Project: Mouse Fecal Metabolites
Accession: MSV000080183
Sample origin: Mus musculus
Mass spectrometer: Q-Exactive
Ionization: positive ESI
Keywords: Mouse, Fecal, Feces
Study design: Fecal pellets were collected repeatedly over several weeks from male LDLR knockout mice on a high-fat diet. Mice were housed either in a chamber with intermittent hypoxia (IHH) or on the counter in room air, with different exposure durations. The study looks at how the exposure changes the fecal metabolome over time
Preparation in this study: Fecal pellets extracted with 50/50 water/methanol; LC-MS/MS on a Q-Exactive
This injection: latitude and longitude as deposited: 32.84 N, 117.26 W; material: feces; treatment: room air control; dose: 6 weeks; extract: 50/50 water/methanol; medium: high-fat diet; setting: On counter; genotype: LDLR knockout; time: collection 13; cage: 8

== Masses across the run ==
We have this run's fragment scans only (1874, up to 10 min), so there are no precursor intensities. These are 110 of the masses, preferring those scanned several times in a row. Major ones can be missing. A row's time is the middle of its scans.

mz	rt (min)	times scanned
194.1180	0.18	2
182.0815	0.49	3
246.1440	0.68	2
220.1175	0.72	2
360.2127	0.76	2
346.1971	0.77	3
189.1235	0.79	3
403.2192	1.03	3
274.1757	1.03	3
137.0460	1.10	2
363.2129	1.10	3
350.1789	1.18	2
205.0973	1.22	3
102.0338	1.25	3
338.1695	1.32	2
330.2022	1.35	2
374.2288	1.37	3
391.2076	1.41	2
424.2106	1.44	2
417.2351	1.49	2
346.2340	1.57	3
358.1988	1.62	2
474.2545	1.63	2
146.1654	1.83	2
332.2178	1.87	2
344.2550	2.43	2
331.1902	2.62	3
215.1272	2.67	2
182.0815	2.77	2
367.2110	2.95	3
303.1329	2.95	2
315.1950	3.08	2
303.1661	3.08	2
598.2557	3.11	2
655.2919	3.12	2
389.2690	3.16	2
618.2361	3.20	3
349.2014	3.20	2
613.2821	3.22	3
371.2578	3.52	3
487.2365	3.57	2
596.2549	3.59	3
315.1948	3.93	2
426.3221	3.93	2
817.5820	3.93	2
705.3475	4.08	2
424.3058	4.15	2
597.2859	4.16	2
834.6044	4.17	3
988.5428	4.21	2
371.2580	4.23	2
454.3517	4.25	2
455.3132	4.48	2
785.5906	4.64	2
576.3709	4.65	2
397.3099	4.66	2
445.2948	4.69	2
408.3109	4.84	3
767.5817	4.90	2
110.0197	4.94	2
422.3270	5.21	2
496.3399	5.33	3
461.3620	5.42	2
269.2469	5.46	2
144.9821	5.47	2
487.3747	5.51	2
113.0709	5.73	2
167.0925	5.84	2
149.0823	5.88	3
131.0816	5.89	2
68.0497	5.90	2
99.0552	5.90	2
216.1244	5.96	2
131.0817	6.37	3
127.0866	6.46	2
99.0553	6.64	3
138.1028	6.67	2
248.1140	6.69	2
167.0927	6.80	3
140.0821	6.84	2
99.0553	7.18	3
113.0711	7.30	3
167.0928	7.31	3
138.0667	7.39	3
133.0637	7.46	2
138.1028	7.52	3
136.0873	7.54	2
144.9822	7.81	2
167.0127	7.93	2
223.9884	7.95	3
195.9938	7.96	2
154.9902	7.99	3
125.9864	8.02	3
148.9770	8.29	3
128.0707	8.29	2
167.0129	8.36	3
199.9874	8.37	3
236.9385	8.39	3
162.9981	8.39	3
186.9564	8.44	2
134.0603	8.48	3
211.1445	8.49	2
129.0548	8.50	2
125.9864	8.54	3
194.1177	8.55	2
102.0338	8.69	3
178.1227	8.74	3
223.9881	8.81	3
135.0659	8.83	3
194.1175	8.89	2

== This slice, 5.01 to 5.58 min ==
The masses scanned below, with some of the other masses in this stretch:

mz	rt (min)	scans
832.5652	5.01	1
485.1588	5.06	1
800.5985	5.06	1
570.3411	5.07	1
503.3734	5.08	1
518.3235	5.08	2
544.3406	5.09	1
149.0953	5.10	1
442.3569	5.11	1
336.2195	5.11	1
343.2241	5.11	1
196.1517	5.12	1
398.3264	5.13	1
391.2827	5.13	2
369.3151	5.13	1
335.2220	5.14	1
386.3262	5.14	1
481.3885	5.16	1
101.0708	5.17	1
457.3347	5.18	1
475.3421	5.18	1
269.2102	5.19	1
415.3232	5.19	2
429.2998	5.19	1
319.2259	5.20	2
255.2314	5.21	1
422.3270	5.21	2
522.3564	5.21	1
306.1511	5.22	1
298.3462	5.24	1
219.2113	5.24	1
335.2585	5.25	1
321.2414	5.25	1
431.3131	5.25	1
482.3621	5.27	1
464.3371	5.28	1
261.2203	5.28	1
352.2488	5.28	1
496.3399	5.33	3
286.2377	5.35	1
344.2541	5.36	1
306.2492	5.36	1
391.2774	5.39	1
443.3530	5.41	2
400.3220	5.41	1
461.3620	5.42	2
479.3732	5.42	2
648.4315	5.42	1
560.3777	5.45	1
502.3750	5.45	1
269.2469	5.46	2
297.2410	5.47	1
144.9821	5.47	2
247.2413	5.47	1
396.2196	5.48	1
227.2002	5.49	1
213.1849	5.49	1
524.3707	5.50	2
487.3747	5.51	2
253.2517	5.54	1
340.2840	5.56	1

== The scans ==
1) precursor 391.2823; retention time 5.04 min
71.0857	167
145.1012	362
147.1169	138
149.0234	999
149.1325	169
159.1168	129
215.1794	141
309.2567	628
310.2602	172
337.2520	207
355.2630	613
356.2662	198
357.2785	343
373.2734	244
[M+H]+ of C24H38O4; probably 12-Ketolithocholic acid, CC(CCC(=O)O)C1CCC2C3CCC4CC(O)CCC4(C)C3CC(=O)C12C or a near isomer. Confidence 0.85.
Candidates for C24H38O4 [M+H]+, with the chance of each:
  28% 12-Ketolithocholic acid, CC(CCC(=O)O)C1CCC2C3CCC4CC(O)CCC4(C)C3CC(=O)C12C
  7% 3beta-Hydroxy-11-oxo-5beta-cholan-24-oic Acid, CC(CCC(=O)O)C1CCC2C3CCC4CC(O)CCC4(C)C3C(=O)CC12C
  4% 7beta-Hydroxy-12-oxo-5beta-cholan-24-oic Acid, CC(CCC(=O)O)C1CCC2C3C(O)CC4CCCCC4(C)C3CC(=O)C12C
  3% 3alpha,7beta-Dihydroxy-5beta-chol-22-en-24-oic Acid, CC(C=CC(=O)O)C1CCC2C3C(O)CC4CC(O)CCC4(C)C3CCC12C
  58% other
Peak assignments:
  m/z 71.0857 C5H11+
  m/z 145.1012 C11H13+
  m/z 147.1169 C11H15+
  m/z 149.0234 C8H5O3+
  m/z 149.1325 C11H17+
  m/z 159.1168 C12H15+
  m/z 215.1794 C16H23+
  m/z 309.2567 C23H33+
  m/z 337.2520 C24H33O+ loss of 3 H2O
  m/z 355.2630 C24H35O2+ loss of 2 H2O
  m/z 373.2734 C24H37O3+ loss of H2O

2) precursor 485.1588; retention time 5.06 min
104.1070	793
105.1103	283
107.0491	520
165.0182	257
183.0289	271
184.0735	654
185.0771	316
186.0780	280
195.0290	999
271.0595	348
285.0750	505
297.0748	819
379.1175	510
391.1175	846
Fragments with one fitting formula: 104.1070 C5H14NO+. Possible markers: 104.1070 (choline).

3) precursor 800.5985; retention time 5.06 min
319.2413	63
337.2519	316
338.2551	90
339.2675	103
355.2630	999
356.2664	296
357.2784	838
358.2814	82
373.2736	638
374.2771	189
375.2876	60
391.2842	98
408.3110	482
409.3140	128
Best ion formula, uncertain: C48H82NO8+. This ion alone may not settle the call. Confidence 0.57.
Peak assignments:
  m/z 319.2413 C24H31+
  m/z 337.2519 C24H33O+
  m/z 339.2675 C24H35O+
  m/z 355.2630 C24H35O2+
  m/z 357.2784 C24H37O2+
  m/z 373.2736 C24H37O3+
  m/z 375.2876 C24H39O3+
  m/z 391.2842 C24H39O4+
  m/z 408.3110 C24H42NO4+

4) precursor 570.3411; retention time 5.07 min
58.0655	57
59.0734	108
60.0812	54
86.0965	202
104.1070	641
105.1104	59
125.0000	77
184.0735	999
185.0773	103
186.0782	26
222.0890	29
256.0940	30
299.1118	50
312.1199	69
Ranked ion formulas (unconfirmed): C31H49NNaO7+ 0.09. Fragments with one fitting formula: 104.1070 C5H14NO+, 86.0965 C5H12N+, 60.0812 C3H10N+, 58.0655 C3H8N+. Possible markers: 104.1070 (choline).

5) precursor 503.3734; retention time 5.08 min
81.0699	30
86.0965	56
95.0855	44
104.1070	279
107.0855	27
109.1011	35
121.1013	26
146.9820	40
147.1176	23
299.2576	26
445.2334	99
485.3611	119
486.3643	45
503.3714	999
Losses from the precursor: H2O to 485.3611. Fragments with one fitting formula: 147.1176 C11H15+, 121.1013 C9H13+, 109.1011 C8H13+, 107.0855 C8H11+, 104.1070 C5H14NO+, 95.0855 C7H11+, 86.0965 C5H12N+, 81.0699 C6H9+. Possible markers: 104.1070 (choline), 86.0965 (leucine or isoleucine immonium).

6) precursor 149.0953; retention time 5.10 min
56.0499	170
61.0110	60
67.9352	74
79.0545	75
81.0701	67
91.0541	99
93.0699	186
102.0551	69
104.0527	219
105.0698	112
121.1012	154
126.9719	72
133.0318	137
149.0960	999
The ion is C10H13O+.

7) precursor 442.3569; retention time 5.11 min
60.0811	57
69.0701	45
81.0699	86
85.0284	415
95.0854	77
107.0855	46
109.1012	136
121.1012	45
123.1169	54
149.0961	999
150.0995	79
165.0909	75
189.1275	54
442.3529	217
Fragments with one fitting formula: 123.1169 C9H15+, 109.1012 C8H13+, 95.0854 C7H11+, 85.0284 C4H5O2+, 81.0699 C6H9+, 60.0811 C3H10N+. Possible markers: 85.0284 (the acylcarnitine marker).

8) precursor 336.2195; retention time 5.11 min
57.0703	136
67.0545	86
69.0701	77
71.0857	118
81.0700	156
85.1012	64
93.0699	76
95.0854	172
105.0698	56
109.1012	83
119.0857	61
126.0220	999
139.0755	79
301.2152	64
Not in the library, but it fragments like FA 14:1 amide of taurine offset by +2.0157 = +H2. Formula C16H33NO4S, [M+H]+. The link is tentative.
Peak assignments:
  m/z 57.0703 C4H9+
  m/z 67.0545 C5H7+
  m/z 69.0701 C5H9+
  m/z 71.0857 C5H11+
  m/z 81.0700 C6H9+
  m/z 85.1012 C6H13+
  m/z 93.0699 C7H9+
  m/z 95.0854 C7H11+
  m/z 109.1012 C8H13+
  m/z 126.0220 C2H8NO3S+

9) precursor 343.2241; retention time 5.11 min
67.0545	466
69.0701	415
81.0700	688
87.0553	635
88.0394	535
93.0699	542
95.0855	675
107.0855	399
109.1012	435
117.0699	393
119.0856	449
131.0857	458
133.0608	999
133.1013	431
Best ion formula, uncertain: C20H32NaO3+. Confidence 0.70.
Peak assignments:
  m/z 67.0545 C5H7+
  m/z 69.0701 C5H9+
  m/z 81.0700 C6H9+
  m/z 93.0699 C7H9+
  m/z 95.0855 C7H11+
  m/z 107.0855 C8H11+
  m/z 109.1012 C8H13+
  m/z 117.0699 C9H9+
  m/z 119.0856 C9H11+
  m/z 131.0857 C10H11+
  m/z 133.1013 C10H13+

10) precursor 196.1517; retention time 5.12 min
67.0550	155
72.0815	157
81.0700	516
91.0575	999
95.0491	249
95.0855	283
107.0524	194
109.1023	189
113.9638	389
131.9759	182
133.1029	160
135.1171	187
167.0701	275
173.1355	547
Not annotated.

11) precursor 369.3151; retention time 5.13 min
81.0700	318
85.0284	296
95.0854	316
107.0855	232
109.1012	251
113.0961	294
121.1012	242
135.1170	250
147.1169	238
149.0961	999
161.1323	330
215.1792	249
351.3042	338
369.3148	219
The ion is C26H41O+. Confidence 1.00.
Peak assignments:
  m/z 81.0700 C6H9+
  m/z 95.0854 C7H11+
  m/z 107.0855 C8H11+
  m/z 109.1012 C8H13+
  m/z 113.0961 C7H13O+
  m/z 121.1012 C9H13+
  m/z 135.1170 C10H15+
  m/z 147.1169 C11H15+
  m/z 149.0961 C10H13O+
  m/z 161.1323 C12H17+
  m/z 215.1792 C16H23+
  m/z 351.3042 C26H39+ loss of H2O
  m/z 369.3148 C26H41O+ precursor

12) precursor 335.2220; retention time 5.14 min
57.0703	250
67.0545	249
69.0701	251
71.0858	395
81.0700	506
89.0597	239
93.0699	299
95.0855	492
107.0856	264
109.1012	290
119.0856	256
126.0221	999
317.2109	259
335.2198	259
The ion is C20H31O4+. This scan alone may not settle the call. Confidence 0.97.
Candidates for C20H30O4 [M+H]+, with the chance of each:
  6% CC1(C(=O)O)CCCC2(C)C3CC4OC(C)(C)C4(O)C=C3CCC12
  3% CC(C)C1=CC23CCC4C(C)(C(=O)O)CCCC4(C)C2CC1OO3
  3% 9,13-Epidioxy-8(14)-abieten-18-oic acid, CC(C)C12C=C3CCC4C(C)(C(=O)O)CCCC4(C)C3(CC1)OO2
  88% other
Peak assignments:
  m/z 57.0703 C4H9+
  m/z 67.0545 C5H7+
  m/z 69.0701 C5H9+
  m/z 71.0858 C5H11+
  m/z 81.0700 C6H9+
  m/z 93.0699 C7H9+
  m/z 95.0855 C7H11+
  m/z 107.0856 C8H11+
  m/z 109.1012 C8H13+
  m/z 119.0856 C9H11+
  m/z 317.2109 C20H29O3+ loss of H2O
  m/z 335.2198 C20H31O4+ precursor

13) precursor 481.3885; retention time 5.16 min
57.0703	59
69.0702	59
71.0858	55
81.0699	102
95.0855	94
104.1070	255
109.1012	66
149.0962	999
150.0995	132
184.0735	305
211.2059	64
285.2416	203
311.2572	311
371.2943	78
Fragments with one fitting formula: 109.1012 C8H13+, 104.1070 C5H14NO+, 95.0855 C7H11+, 81.0699 C6H9+, 71.0858 C5H11+, 69.0702 C5H9+, 57.0703 C4H9+. Possible markers: 104.1070 (choline).

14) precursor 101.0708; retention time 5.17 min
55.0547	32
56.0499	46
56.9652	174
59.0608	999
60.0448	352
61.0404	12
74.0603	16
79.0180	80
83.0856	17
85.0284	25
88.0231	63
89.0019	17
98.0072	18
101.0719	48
Best ion formula, uncertain: C4H9N2O+. Confidence 0.88.
Peak assignments:
  m/z 56.0499 C3H6N+ loss of CH3NO
  m/z 59.0608 C2H7N2+ loss of C2H2O
  m/z 60.0448 C2H6NO+ loss of C2H3N
  m/z 101.0719 C4H9N2O+ precursor

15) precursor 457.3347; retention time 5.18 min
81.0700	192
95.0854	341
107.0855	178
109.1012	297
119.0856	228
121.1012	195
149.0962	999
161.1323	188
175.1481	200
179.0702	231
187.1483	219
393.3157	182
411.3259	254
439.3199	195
Likely formula C29H44O4 ([M+H]+, ion C29H45O4+). Confidence 0.86.
Candidates for C29H44O4 [M+H]+, with the chance of each:
  11% 30-Norhederagenin, C=C1CCC2(C(=O)O)CCC3(C)C(=CCC4C5(C)CCC(O)C(C)(CO)C5CCC43C)C2C1
  4% CC(C)=CCCC1=C2C(CC3(C)C2CC(O)C2C4(C)CCC(O)C(C)C4CCC23C)OC1=O
  85% other
Peak assignments:
  m/z 81.0700 C6H9+
  m/z 95.0854 C7H11+
  m/z 107.0855 C8H11+
  m/z 109.1012 C8H13+
  m/z 119.0856 C9H11+
  m/z 121.1012 C9H13+
  m/z 149.0962 C10H13O+
  m/z 161.1323 C12H17+
  m/z 175.1481 C13H19+
  m/z 179.0702 C10H11O3+
  m/z 187.1483 C14H19+
  m/z 393.3157 C28H41O+ loss of CH2O2 + H2O
  m/z 411.3259 C28H43O2+ loss of CH2O2
  m/z 439.3199 C29H43O3+ loss of H2O

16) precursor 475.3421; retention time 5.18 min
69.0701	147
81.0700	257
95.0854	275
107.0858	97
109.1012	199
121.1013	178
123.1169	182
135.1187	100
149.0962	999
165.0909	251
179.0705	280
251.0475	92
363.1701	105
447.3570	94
Likely formula C29H46O5 ([M+H]+, ion C29H47O5+). Confidence 0.76.
Peak assignments:
  m/z 69.0701 C5H9+
  m/z 81.0700 C6H9+
  m/z 95.0854 C7H11+
  m/z 107.0858 C8H11+
  m/z 109.1012 C8H13+
  m/z 121.1013 C9H13+
  m/z 123.1169 C9H15+
  m/z 149.0962 C10H13O+
  m/z 165.0909 C10H13O2+
  m/z 179.0705 C10H11O3+

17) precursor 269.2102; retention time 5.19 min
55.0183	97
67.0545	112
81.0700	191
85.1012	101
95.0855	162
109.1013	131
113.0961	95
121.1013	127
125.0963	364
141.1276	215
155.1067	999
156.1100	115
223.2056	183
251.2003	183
A weak lead: FA 16:2;O, C16H28O3, [M+H]+. Confidence 0.55.
Peak assignments:
  m/z 55.0183 C3H3O+
  m/z 67.0545 C5H7+
  m/z 81.0700 C6H9+
  m/z 85.1012 C6H13+
  m/z 95.0855 C7H11+
  m/z 109.1013 C8H13+
  m/z 113.0961 C7H13O+
  m/z 121.1013 C9H13+
  m/z 125.0963 C8H13O+
  m/z 141.1276 C9H17O+
  m/z 155.1067 C9H15O2+
  m/z 223.2056 C15H27O+ loss of CH2O2
  m/z 251.2003 C16H27O2+ loss of H2O

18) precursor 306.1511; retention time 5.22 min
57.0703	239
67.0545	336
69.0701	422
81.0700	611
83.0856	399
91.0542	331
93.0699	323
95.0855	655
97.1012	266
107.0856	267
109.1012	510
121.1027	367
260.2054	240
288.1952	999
Fragments with one fitting formula: 109.1012 C8H13+, 107.0856 C8H11+, 97.1012 C7H13+, 95.0855 C7H11+, 93.0699 C7H9+, 91.0542 C7H7+, 83.0856 C6H11+, 81.0700 C6H9+, 69.0701 C5H9+, 67.0545 C5H7+, 57.0703 C4H9+. Possible markers: 91.0542 (benzyl or tropylium).

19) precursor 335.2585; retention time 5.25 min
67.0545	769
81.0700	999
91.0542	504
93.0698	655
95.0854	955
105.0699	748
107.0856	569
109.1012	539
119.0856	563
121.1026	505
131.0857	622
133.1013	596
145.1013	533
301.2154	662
The ion is C21H35O3+. Confidence 0.99.
Peak assignments:
  m/z 67.0545 C5H7+
  m/z 81.0700 C6H9+
  m/z 91.0542 C7H7+
  m/z 93.0698 C7H9+
  m/z 95.0854 C7H11+
  m/z 105.0699 C8H9+
  m/z 107.0856 C8H11+
  m/z 109.1012 C8H13+
  m/z 119.0856 C9H11+
  m/z 131.0857 C10H11+
  m/z 133.1013 C10H13+
  m/z 145.1013 C11H13+
  m/z 301.2154 C20H29O2+

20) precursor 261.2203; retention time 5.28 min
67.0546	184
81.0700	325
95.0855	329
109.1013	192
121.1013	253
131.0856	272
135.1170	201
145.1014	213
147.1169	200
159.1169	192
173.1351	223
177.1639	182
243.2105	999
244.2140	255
FA 18:3, C18H30O2, [M+H-H2O]+ (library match).
Peak assignments:
  m/z 67.0546 C5H7+
  m/z 81.0700 C6H9+
  m/z 95.0855 C7H11+
  m/z 109.1013 C8H13+
  m/z 121.1013 C9H13+
  m/z 131.0856 C10H11+
  m/z 135.1170 C10H15+
  m/z 145.1014 C11H13+
  m/z 147.1169 C11H15+
  m/z 159.1169 C12H15+
  m/z 177.1639 C13H21+ loss of C5H8O
  m/z 243.2105 C18H27+ loss of H2O

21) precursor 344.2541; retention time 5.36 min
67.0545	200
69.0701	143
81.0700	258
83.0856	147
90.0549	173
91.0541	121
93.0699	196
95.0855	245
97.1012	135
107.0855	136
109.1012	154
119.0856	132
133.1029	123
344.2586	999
Ranked ion formulas (unconfirmed): C17H34N3O4+ 0.32. Fragments with one fitting formula: 119.0856 C9H11+, 109.1012 C8H13+, 107.0855 C8H11+, 97.1012 C7H13+, 95.0855 C7H11+, 93.0699 C7H9+, 91.0541 C7H7+, 90.0549 C3H8NO2+, 83.0856 C6H11+, 81.0700 C6H9+, 69.0701 C5H9+, 67.0545 C5H7+. Possible markers: 91.0541 (benzyl or tropylium).

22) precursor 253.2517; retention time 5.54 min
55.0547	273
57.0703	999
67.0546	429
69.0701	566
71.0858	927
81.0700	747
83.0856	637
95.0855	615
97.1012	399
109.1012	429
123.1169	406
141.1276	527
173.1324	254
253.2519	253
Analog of FA 18:1; mass difference -30.0106, -CH2O. Ion C17H33O+, neutral C17H32O. Treat the relationship as a lead only.
Peak assignments:
  m/z 55.0547 C4H7+
  m/z 57.0703 C4H9+
  m/z 67.0546 C5H7+
  m/z 69.0701 C5H9+
  m/z 71.0858 C5H11+
  m/z 81.0700 C6H9+
  m/z 83.0856 C6H11+
  m/z 95.0855 C7H11+
  m/z 97.1012 C7H13+
  m/z 109.1012 C8H13+
  m/z 123.1169 C9H15+
  m/z 141.1276 C9H17O+
  m/z 253.2519 C17H33O+ precursor

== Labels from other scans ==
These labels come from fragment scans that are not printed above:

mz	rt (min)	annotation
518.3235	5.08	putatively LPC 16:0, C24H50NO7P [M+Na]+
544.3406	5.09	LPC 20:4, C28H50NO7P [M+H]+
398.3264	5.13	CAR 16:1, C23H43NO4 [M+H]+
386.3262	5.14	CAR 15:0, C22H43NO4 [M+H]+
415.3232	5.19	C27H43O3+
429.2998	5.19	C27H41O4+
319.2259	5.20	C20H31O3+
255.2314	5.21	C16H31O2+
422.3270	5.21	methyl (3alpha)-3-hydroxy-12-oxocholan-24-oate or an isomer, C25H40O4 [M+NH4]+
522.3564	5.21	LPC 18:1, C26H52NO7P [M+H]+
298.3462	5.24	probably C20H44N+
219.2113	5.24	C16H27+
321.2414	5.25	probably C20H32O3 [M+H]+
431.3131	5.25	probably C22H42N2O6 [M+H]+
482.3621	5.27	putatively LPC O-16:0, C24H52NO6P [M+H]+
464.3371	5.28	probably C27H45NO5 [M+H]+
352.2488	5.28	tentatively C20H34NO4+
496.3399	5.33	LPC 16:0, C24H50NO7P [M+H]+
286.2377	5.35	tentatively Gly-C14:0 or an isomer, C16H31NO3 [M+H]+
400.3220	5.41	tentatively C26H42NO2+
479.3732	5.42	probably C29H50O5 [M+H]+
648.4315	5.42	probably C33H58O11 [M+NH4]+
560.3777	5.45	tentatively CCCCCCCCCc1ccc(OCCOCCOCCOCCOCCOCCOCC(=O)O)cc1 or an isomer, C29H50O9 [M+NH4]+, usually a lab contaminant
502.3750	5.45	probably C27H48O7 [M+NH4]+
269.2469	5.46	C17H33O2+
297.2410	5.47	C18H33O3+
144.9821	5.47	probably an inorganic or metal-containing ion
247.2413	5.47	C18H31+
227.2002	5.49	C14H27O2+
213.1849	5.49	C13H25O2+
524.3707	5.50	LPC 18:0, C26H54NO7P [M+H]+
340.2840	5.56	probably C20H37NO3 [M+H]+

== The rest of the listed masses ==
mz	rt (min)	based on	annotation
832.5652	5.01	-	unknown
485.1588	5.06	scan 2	unknown
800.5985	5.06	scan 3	tentatively C48H82NO8+
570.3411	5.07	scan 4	unknown
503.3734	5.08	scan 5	unknown
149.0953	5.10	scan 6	probably C10H13O+
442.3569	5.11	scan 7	unknown
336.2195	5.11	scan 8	probably C16H33NO4S [M+H]+
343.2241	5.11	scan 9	tentatively C20H32NaO3+
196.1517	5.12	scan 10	unknown
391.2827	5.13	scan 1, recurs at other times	likely 12-Ketolithocholic acid or an isomer, C24H38O4 [M+H]+ (perhaps background, or a peak's tail)
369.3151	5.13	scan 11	C26H41O+
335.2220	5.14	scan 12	probably C20H31O4+
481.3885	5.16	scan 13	unknown
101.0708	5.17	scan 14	tentatively C4H9N2O+
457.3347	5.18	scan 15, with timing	probably [M+H-H2O]+ of the molecule that gives 475.3421 (C29H46O5)
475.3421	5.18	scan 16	probably C29H46O5 [M+H]+
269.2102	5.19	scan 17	tentatively FA 16:2;O, C16H28O3 [M+H]+
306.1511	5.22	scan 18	unknown
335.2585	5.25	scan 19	C21H35O3+
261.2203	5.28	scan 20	putatively FA 18:3, C18H30O2 [M+H-H2O]+
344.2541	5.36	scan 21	unknown
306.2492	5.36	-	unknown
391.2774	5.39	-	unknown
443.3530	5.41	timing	probably [M+H-2H2O]+ of the molecule that gives 479.3732 (C29H50O5)
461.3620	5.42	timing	probably [M+H-H2O]+ of the molecule that gives 479.3732 (C29H50O5)
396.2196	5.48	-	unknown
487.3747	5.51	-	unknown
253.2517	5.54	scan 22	C17H33O+

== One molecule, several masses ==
- At 5.18 min, 2 masses probably come from one molecule, C29H46O5: 475.3421 [M+H]+ and 457.3347 [M+H-H2O]+.
- At 5.42 min, 3 masses probably come from one molecule, C29H50O5: 479.3732 [M+H]+, 461.3620 [M+H-H2O]+ and 443.3530 [M+H-2H2O]+.